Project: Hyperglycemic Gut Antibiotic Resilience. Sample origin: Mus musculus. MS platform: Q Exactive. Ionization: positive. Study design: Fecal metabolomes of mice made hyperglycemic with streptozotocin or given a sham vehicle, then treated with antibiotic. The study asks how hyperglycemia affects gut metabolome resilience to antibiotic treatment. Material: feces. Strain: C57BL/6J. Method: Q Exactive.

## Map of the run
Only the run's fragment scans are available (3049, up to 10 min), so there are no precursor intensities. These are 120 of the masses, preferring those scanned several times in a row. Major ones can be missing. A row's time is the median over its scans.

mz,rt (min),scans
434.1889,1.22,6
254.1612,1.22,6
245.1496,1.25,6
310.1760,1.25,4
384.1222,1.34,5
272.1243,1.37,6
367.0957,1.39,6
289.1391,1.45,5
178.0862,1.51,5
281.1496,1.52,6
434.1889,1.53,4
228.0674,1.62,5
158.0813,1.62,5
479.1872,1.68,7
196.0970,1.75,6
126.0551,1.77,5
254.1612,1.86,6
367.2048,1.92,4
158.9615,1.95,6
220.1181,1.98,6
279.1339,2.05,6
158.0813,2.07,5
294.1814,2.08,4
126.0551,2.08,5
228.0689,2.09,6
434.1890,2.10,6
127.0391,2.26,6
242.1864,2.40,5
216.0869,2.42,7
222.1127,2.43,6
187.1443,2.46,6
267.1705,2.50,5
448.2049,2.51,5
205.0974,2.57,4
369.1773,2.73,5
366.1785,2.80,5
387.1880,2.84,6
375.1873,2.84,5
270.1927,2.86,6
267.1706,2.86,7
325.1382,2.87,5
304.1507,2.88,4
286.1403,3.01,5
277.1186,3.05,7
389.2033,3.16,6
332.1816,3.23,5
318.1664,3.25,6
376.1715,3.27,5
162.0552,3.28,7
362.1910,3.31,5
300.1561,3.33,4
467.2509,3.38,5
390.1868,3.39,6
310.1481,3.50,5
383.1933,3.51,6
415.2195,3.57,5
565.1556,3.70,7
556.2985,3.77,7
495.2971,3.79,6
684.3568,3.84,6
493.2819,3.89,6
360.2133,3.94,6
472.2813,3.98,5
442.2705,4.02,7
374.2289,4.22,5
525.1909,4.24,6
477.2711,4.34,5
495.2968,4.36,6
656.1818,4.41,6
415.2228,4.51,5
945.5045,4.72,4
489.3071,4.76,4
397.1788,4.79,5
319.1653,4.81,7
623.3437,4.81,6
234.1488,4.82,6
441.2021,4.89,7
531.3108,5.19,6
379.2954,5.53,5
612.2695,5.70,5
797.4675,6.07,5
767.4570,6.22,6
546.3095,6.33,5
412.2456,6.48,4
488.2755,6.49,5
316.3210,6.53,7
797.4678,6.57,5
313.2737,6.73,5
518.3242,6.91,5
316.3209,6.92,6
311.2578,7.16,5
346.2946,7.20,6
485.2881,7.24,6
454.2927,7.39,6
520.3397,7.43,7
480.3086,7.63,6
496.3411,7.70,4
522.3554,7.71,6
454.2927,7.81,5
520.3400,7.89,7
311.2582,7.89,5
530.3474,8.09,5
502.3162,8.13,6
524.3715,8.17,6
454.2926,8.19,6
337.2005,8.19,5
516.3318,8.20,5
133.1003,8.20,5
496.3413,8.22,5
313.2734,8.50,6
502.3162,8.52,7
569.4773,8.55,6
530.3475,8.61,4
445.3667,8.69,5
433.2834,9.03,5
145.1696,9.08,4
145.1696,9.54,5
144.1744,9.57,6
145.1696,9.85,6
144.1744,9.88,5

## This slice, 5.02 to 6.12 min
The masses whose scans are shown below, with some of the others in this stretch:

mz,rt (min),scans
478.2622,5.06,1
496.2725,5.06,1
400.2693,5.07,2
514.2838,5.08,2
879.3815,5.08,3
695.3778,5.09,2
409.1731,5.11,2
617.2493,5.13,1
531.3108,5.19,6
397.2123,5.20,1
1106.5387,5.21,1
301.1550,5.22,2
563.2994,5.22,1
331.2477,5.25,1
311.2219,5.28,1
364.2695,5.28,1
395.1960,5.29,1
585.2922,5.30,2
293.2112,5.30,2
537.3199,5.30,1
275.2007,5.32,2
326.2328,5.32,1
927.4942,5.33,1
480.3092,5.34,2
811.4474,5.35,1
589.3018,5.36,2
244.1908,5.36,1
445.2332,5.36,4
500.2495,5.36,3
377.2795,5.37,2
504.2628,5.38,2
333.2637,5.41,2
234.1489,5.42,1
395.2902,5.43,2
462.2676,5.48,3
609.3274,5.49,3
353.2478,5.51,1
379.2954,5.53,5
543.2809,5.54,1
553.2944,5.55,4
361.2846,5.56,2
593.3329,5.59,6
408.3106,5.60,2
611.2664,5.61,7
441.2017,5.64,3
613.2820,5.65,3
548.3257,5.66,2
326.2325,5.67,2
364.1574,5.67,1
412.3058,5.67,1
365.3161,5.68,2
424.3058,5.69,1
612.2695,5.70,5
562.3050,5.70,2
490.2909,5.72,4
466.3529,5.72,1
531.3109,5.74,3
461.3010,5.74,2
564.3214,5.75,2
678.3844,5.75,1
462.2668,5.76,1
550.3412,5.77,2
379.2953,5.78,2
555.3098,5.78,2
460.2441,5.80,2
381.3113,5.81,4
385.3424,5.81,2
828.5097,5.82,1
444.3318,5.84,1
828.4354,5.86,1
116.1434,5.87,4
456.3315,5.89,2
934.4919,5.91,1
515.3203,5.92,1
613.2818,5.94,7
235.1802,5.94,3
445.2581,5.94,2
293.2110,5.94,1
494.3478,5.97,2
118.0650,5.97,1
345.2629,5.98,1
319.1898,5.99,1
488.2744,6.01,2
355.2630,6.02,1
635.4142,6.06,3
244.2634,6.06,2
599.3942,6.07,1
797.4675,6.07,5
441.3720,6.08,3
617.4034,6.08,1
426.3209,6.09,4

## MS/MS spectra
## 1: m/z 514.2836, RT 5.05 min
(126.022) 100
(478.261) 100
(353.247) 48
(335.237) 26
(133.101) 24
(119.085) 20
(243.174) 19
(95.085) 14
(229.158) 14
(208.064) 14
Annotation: Ion formula C26H44NO7S+; adduct and structure open. Confidence 1.00. Class: Steroids and steroid derivatives.

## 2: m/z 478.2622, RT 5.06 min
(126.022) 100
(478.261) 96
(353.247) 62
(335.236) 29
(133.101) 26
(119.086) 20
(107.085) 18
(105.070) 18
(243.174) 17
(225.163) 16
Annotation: Ion formula C26H40NO5S+; adduct and structure open. Confidence 0.99. Class: Steroids and steroid derivatives.

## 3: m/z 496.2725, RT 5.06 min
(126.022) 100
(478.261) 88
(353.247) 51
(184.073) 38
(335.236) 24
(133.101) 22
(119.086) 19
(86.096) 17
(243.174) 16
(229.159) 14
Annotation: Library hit: C(CC(C)C1CCC2C3C=CC4CC(=O)CCC4(C)C3CC(O)C12C)C(=O)NCCS(=O)(=O)O; C26H41NO6S; [M+H]+.

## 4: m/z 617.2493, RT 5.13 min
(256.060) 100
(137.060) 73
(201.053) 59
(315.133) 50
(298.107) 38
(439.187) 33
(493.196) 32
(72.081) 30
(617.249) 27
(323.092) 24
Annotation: C34H37N2O9+; most likely C34H36N2O9 as [M+H]+. No structure assigned. Confidence 0.81.

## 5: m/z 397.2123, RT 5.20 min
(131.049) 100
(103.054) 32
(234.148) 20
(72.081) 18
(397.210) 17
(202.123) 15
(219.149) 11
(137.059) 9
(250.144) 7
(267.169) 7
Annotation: C23H29N2O4+; most likely C23H28N2O4 as [M+H]+. No structure assigned. Confidence 0.88.
Chance of each structure for C23H28N2O4 [M+H]+:
- 20% COc1cc(CCC(=O)NCCCCNC(=O)C=Cc2ccccc2)ccc1O (in silico)
- 80% not listed

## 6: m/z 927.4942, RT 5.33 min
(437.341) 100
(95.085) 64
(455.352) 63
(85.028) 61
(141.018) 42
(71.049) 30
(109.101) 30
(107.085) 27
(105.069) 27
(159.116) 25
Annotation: Small ions: 109.101 C8H13+, 107.085 C8H11+, 95.085 C7H11+, 85.028 C4H5O2+, 71.049 C4H7O+.

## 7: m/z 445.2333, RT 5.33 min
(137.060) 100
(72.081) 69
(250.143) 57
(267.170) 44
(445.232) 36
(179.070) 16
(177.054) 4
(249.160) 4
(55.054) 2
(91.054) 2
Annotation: [M+H]+ of C24H32N2O6; best candidate, uncertain: JBIR-94, COc1cc(CCC(=O)NCCCCNC(=O)CCc2ccc(O)c(OC)c2)ccc1O. Confidence 0.69. Class: Phenols.
Chance of each structure for C24H32N2O6 [M+H]+:
- 69% JBIR-94, COc1cc(CCC(=O)NCCCCNC(=O)CCc2ccc(O)c(OC)c2)ccc1O
- 31% not listed

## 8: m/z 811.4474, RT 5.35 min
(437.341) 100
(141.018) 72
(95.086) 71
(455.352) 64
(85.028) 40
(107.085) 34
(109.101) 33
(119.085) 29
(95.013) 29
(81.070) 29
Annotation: Spinasaponin B, CC1(C)CCC2(C(=O)O)CCC3(C)C(=CCC4C5(C)CCC(OC6OC(C(=O)O)C(O)C(OC7OC(CO)C(O)C(O)C7O)C6O)C(C)(CO)C5CCC43C)C2C1 or a close isomer (C42H66O15, [M+H]+). Confidence 0.92.

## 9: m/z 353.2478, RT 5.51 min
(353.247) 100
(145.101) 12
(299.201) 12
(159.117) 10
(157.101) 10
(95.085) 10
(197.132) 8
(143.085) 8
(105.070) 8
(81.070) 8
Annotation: Tentative composition C24H33O2+. Confidence 0.81. Class: Steroids and steroid derivatives. May be an in-source fragment.

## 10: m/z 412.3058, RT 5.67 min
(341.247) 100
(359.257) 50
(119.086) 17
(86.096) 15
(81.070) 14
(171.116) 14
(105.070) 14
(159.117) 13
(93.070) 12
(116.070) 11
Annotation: Ion formula C23H42NO5+; adduct and structure open. Confidence 1.00.

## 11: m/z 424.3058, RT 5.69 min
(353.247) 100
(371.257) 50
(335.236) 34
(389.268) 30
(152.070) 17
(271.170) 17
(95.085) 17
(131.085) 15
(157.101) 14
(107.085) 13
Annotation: Ion formula C24H42NO5+; adduct and structure open. Confidence 1.00. Class: Steroids and steroid derivatives.

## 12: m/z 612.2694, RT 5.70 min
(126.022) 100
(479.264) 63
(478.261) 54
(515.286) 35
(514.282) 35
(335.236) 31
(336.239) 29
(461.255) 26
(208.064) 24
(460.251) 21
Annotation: C26H47N2O10S2+; most likely C26H43NO10S2 as [M+NH4]+. No structure assigned. What was isolated is the M+1 isotope of that ion. Confidence 0.74.

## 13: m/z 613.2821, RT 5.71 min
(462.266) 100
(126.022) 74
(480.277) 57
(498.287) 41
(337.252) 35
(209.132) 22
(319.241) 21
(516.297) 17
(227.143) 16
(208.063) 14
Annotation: Ion formula C26H49N2O10S2+; adduct and structure open. Confidence 0.97. Class: Steroids and steroid derivatives.

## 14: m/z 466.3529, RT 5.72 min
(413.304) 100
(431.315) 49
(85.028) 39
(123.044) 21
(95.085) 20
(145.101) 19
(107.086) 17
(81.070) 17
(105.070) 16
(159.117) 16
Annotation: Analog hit: 12-Ketolithocholic acid | CC(CCC(=O)O)C1CCC2C3CCC4CC(O)CCC4(C)C3CC(=O)C12C | [M+NH4]+ | delta +58.0419 | +C3H6O. (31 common, 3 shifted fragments) That gives C27H44O5 ([M+NH4]+). Treat the relationship as a lead only.

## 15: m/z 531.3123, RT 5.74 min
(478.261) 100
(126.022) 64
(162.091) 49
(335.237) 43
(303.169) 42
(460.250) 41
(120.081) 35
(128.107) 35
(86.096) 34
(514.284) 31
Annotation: Neutral losses: NH3 to 514.284. C26H47N2O7S+; most likely C26H43NO7S as [M+NH4]+. No structure assigned. Confidence 0.84. Class: Steroids and steroid derivatives. This scan alone may not settle the call.
Chance of each structure for C26H43NO7S [M+NH4]+:
- 13% 7-oxo-taurodeoxycholate, CC(CCC(=O)NCCS(=O)(=O)O)C1CCC2C3C(=O)CC4CC(O)CCC4(C)C3CC(O)C12C
- 7% CC(CCC(=O)NCCS(=O)(=O)O)C1CCC2C3C(=O)C(O)C4CC(O)CCC4(C)C3CCC12C (in silico)
- 80% not listed

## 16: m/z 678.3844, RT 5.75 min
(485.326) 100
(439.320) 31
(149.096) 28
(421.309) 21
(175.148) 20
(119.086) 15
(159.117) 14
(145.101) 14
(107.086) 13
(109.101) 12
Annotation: C36H56NO11+; most likely C36H52O11 as [M+NH4]+. No structure assigned. Confidence 0.95.

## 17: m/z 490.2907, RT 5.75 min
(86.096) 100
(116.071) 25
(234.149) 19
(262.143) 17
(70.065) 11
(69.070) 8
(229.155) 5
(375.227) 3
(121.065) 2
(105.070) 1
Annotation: C26H40N3O6+; most likely C26H39N3O6 as [M+H]+. No structure assigned. Confidence 0.86. Class: Carboxylic acids and derivatives.

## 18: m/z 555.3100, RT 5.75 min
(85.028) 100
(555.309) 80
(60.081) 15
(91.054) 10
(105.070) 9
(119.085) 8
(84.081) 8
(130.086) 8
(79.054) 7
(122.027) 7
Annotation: Small ions: 119.085 C9H11+, 105.070 C8H9+, 91.054 C7H7+, 85.028 C4H5O2+, 60.081 C3H10N+. Ranked ion formulas (unconfirmed): C28H47N2O7S+ 0.58.

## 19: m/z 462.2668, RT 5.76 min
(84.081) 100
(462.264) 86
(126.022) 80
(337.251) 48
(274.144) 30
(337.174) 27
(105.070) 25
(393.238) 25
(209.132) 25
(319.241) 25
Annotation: Tentative composition C26H40NO4S+. Confidence 0.54.

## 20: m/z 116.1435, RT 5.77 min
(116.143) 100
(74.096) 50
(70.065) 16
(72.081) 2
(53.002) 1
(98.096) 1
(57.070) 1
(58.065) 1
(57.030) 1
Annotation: Neutral losses: C3H6 to 74.096. C7H18N+; most likely C7H17N as [M+H]+. No structure assigned. Confidence 0.88. Class: Organonitrogen compounds.

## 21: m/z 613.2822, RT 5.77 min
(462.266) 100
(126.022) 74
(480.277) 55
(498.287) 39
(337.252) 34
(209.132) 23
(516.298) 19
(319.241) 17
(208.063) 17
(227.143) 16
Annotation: Ion formula C26H49N2O10S2+; adduct and structure open. Confidence 0.97. Class: Steroids and steroid derivatives.

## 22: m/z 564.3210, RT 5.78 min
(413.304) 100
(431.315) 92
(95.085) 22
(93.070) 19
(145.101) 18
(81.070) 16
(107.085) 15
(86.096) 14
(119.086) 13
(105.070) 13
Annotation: C27H50NO9S+; most likely C27H46O9S as [M+NH4]+. No structure assigned. Confidence 0.96. Class: Steroids and steroid derivatives.

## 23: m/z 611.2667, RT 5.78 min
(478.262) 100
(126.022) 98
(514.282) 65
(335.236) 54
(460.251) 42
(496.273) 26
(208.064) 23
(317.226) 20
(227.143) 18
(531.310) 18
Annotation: Neutral losses: SO3 to 531.310. C26H47N2O10S2+; most likely C26H43NO10S2 as [M+NH4]+. No structure assigned. Confidence 0.85.
Chance of each structure for C26H43NO10S2 [M+NH4]+:
- 6% CC(CCC(=O)NCCS(=O)(=O)O)C1CCC2C3C(=O)CC4CC(OS(=O)(=O)O)CCC4(C)C3CC(O)C12C (in silico)
- 4% CC(CCC(=O)NCCS(=O)(=O)O)C1CCC2C3C(OS(=O)(=O)O)CC4CC(=O)CCC4(C)C3CC(O)C12C (in silico)
- 90% not listed

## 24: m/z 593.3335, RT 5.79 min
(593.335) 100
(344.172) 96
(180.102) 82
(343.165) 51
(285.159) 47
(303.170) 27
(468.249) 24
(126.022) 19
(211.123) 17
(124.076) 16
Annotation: C33H45N4O6+; most likely C33H44N4O6 as [M+H]+. No structure assigned. Confidence 0.88. Class: Tetrapyrroles and derivatives.
Chance of each structure for C33H44N4O6 [M+H]+:
- 47% Urobilinogen, CCC1=C(C)C(Cc2[nH]c(Cc3[nH]c(CC4NC(=O)C(C)=C4CC)c(C)c3CCC(=O)O)c(CCC(=O)O)c2C)NC1=O
- 53% not listed

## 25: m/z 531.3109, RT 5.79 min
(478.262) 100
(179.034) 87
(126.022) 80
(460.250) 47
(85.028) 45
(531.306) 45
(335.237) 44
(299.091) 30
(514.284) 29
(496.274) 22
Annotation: Neutral losses: NH3 to 514.284, H2O + NH3 to 496.274. C26H47N2O7S+; most likely C26H43NO7S as [M+NH4]+. No structure assigned. This scan alone may not settle the call. Confidence 0.83.
Chance of each structure for C26H43NO7S [M+NH4]+:
- 13% 7-oxo-taurodeoxycholate, CC(CCC(=O)NCCS(=O)(=O)O)C1CCC2C3C(=O)CC4CC(O)CCC4(C)C3CC(O)C12C
- 7% CC(CCC(=O)NCCS(=O)(=O)O)C1CCC2C3C(=O)C(O)C4CC(O)CCC4(C)C3CCC12C (in silico)
- 80% not listed

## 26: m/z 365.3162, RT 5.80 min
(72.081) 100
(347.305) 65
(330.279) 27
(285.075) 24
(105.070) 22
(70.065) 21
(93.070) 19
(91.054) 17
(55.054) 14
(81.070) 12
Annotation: Neutral losses: H2O to 347.305, H2O + NH3 to 330.279. Tentatively the lipid FA 18:3;O amide of putrescine (C22H40N2O2, [M+H]+). Confidence 0.78.

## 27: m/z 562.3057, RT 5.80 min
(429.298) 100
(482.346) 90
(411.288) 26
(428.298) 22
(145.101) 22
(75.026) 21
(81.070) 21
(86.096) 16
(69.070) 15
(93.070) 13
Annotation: Tentative composition C27H48NO9S+. Confidence 0.76.

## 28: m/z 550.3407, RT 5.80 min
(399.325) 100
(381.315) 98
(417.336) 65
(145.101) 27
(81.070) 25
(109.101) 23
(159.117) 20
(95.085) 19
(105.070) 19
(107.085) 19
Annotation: Ion formula C27H52NO8S+; adduct and structure open. Confidence 0.99. Class: Steroids and steroid derivatives.

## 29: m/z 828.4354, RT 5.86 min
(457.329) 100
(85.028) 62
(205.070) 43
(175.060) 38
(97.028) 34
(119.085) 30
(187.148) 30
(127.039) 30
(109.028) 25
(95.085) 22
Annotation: Small ions: 127.039 C6H7O3+, 119.085 C9H11+, 109.028 C6H5O2+, 97.028 C5H5O2+, 85.028 C4H5O2+.

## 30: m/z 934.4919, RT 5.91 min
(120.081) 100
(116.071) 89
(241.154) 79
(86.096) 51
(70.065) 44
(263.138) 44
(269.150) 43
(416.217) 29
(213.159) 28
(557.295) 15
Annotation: Small ions: 120.081 C8H10N+, 116.071 C5H10NO2+, 86.096 C5H12N+, 70.065 C4H8N+.

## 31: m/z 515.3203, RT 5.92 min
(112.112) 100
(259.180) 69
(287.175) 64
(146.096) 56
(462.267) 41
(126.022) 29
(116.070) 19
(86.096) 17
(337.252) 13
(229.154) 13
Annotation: C28H43N4O5+; most likely C28H42N4O5 as [M+H]+. No structure assigned. Confidence 0.83.

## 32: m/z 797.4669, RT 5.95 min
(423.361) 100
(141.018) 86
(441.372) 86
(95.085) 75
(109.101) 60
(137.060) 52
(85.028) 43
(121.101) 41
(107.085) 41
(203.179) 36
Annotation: [M+H]+ of C42H68O14; a weak lead is Soyasaponin III, CC1(C)CC(O)C2(C)CCC3(C)C(=CCC4C5(C)CCC(OC6OC(C(=O)O)C(O)C(O)C6OC6OC(CO)C(O)C(O)C6O)C(C)(CO)C5CCC43C)C2C1 or something close to it. Confidence 0.52.
Chance of each structure for C42H68O14 [M+H]+:
- 29% Soyasaponin III, CC1(C)CC(O)C2(C)CCC3(C)C(=CCC4C5(C)CCC(OC6OC(C(=O)O)C(O)C(O)C6OC6OC(CO)C(O)C(O)C6O)C(C)(CO)C5CCC43C)C2C1
- 71% not listed

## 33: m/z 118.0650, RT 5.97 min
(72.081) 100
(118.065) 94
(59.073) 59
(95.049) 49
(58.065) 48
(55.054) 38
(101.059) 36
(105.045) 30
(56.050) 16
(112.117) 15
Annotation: Ion formula C8H8N+; adduct and structure open.

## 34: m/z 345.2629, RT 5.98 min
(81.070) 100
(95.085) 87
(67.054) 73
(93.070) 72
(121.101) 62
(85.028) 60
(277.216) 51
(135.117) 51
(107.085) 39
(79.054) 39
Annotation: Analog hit: FA 18:1;O2 | [M+H]+ | delta +30.0106 | +CH2O. (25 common, 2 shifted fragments) Formula C19H36O5, [M+H]+. The scaffold is a hypothesis.

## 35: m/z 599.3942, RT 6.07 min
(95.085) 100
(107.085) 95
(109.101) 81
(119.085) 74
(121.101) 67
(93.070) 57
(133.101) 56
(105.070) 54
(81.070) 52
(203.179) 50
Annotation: Ion formula C36H55O7+; adduct and structure open. Confidence 1.00.

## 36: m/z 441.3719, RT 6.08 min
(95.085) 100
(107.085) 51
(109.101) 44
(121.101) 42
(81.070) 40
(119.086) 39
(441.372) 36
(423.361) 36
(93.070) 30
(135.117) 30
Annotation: Ion formula C30H49O2+; adduct and structure open. Confidence 1.00. Class: Prenol lipids.

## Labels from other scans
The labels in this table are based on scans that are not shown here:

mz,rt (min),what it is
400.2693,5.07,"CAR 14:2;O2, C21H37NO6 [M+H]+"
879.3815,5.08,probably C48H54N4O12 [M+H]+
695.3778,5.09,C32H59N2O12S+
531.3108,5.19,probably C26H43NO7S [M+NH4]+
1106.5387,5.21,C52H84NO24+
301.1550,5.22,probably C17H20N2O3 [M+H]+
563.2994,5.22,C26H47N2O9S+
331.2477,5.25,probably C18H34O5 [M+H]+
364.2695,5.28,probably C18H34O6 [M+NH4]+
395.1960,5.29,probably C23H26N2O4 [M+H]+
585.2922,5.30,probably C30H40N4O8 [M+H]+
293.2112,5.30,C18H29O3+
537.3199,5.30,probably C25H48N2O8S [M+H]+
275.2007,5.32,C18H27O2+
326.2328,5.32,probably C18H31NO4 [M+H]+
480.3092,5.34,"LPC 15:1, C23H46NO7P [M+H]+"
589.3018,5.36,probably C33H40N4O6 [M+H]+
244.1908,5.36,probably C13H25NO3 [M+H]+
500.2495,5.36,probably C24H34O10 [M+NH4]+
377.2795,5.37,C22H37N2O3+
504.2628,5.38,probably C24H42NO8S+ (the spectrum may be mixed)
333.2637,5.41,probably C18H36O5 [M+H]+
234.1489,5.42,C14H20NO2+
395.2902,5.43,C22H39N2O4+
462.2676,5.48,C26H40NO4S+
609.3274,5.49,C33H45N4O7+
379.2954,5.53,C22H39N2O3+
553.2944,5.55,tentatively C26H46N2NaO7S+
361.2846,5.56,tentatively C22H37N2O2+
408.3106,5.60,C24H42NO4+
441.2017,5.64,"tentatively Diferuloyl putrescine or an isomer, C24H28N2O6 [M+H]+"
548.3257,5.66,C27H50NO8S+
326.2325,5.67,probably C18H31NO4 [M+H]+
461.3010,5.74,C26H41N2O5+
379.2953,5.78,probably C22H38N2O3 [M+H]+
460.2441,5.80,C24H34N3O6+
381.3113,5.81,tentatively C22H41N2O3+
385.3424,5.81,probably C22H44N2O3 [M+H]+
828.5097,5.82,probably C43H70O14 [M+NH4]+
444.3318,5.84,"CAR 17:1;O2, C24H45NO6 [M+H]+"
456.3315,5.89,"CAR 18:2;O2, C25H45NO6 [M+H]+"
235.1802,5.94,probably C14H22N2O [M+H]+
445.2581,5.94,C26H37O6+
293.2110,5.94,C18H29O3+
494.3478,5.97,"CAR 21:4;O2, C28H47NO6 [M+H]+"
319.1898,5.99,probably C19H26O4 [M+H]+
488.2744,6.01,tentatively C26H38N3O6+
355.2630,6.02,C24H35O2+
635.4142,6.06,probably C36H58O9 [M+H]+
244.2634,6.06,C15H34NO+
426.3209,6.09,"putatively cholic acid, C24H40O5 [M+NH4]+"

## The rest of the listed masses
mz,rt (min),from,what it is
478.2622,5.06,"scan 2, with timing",probably [M+H-H2O]+ of the molecule that gives 496.2725 (C26H41NO6S)
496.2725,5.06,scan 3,"putatively CC(CCC(=O)NCCS(=O)(=O)O)C1CCC2C3C=CC4CC(=O)CCC4(C)C3CC(O)C12C, C26H41NO6S [M+H]+"
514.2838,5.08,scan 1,C26H44NO7S+
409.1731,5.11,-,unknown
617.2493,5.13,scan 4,probably C34H36N2O9 [M+H]+
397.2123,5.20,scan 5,probably C23H28N2O4 [M+H]+
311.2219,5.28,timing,probably [M+H-2H2O]+ of the molecule that gives 364.2695 (C18H34O6)
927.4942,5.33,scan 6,unknown
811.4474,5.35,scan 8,"Spinasaponin B or an isomer, C42H66O15 [M+H]+"
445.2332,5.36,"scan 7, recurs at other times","tentatively JBIR-94, C24H32N2O6 [M+H]+ (perhaps background, or a peak's tail)"
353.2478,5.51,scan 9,tentatively C24H33O2+
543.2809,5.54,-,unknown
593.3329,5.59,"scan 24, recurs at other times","probably C33H44N4O6 [M+H]+ (perhaps background, or a peak's tail)"
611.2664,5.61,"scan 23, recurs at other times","probably C26H43NO10S2 [M+NH4]+ (perhaps background, or a peak's tail)"
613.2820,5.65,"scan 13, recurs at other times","C26H49N2O10S2+ (perhaps background, or a peak's tail)"
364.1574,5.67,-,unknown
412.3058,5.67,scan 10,C23H42NO5+
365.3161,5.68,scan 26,"tentatively FA 18:3;O amide of putrescine, C22H40N2O2 [M+H]+"
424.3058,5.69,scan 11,C24H42NO5+
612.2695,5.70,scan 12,perhaps an isotope peak of C26H47N2O10S2+
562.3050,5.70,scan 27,tentatively C27H48NO9S+
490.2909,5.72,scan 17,probably C26H39N3O6 [M+H]+
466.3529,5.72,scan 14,probably C27H44O5 [M+NH4]+
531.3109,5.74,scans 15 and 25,probably C26H43NO7S [M+NH4]+
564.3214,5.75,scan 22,probably C27H46O9S [M+NH4]+
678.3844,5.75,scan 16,probably C36H52O11 [M+NH4]+
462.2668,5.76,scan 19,tentatively C26H40NO4S+
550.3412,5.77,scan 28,C27H52NO8S+
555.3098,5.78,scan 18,unknown
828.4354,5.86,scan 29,unknown
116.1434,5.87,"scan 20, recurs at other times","probably C7H17N [M+H]+ (perhaps background, or a peak's tail)"
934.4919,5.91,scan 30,unknown
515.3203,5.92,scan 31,probably C28H42N4O5 [M+H]+
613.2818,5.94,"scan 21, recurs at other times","C26H49N2O10S2+ (perhaps background, or a peak's tail)"
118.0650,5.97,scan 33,probably C8H8N+
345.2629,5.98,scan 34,probably C19H36O5 [M+H]+
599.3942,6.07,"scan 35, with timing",probably [M+H-2H2O]+ of the molecule that gives 635.4142 (C36H58O9)
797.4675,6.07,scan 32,"tentatively Soyasaponin III or an isomer, C42H68O14 [M+H]+"
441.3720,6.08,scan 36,C30H49O2+
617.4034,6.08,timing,probably [M+H-H2O]+ of the molecule that gives 635.4142 (C36H58O9)

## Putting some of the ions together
- At 5.06 min, 2 masses probably come from one molecule, putatively CC(CCC(=O)NCCS(=O)(=O)O)C1CCC2C3C=CC4CC(=O)CCC4(C)C3CC(O)C12C (C26H41NO6S): 496.2725 [M+H]+ and 478.2622 [M+H-H2O]+.
- At 5.28 min, 2 masses probably come from one molecule, C18H34O6: 364.2695 [M+NH4]+ and 311.2219 [M+H-2H2O]+.
- At 6.06 min, 3 masses probably come from one molecule, C36H58O9: 635.4142 [M+H]+, 617.4034 [M+H-H2O]+ and 599.3942 [M+H-2H2O]+.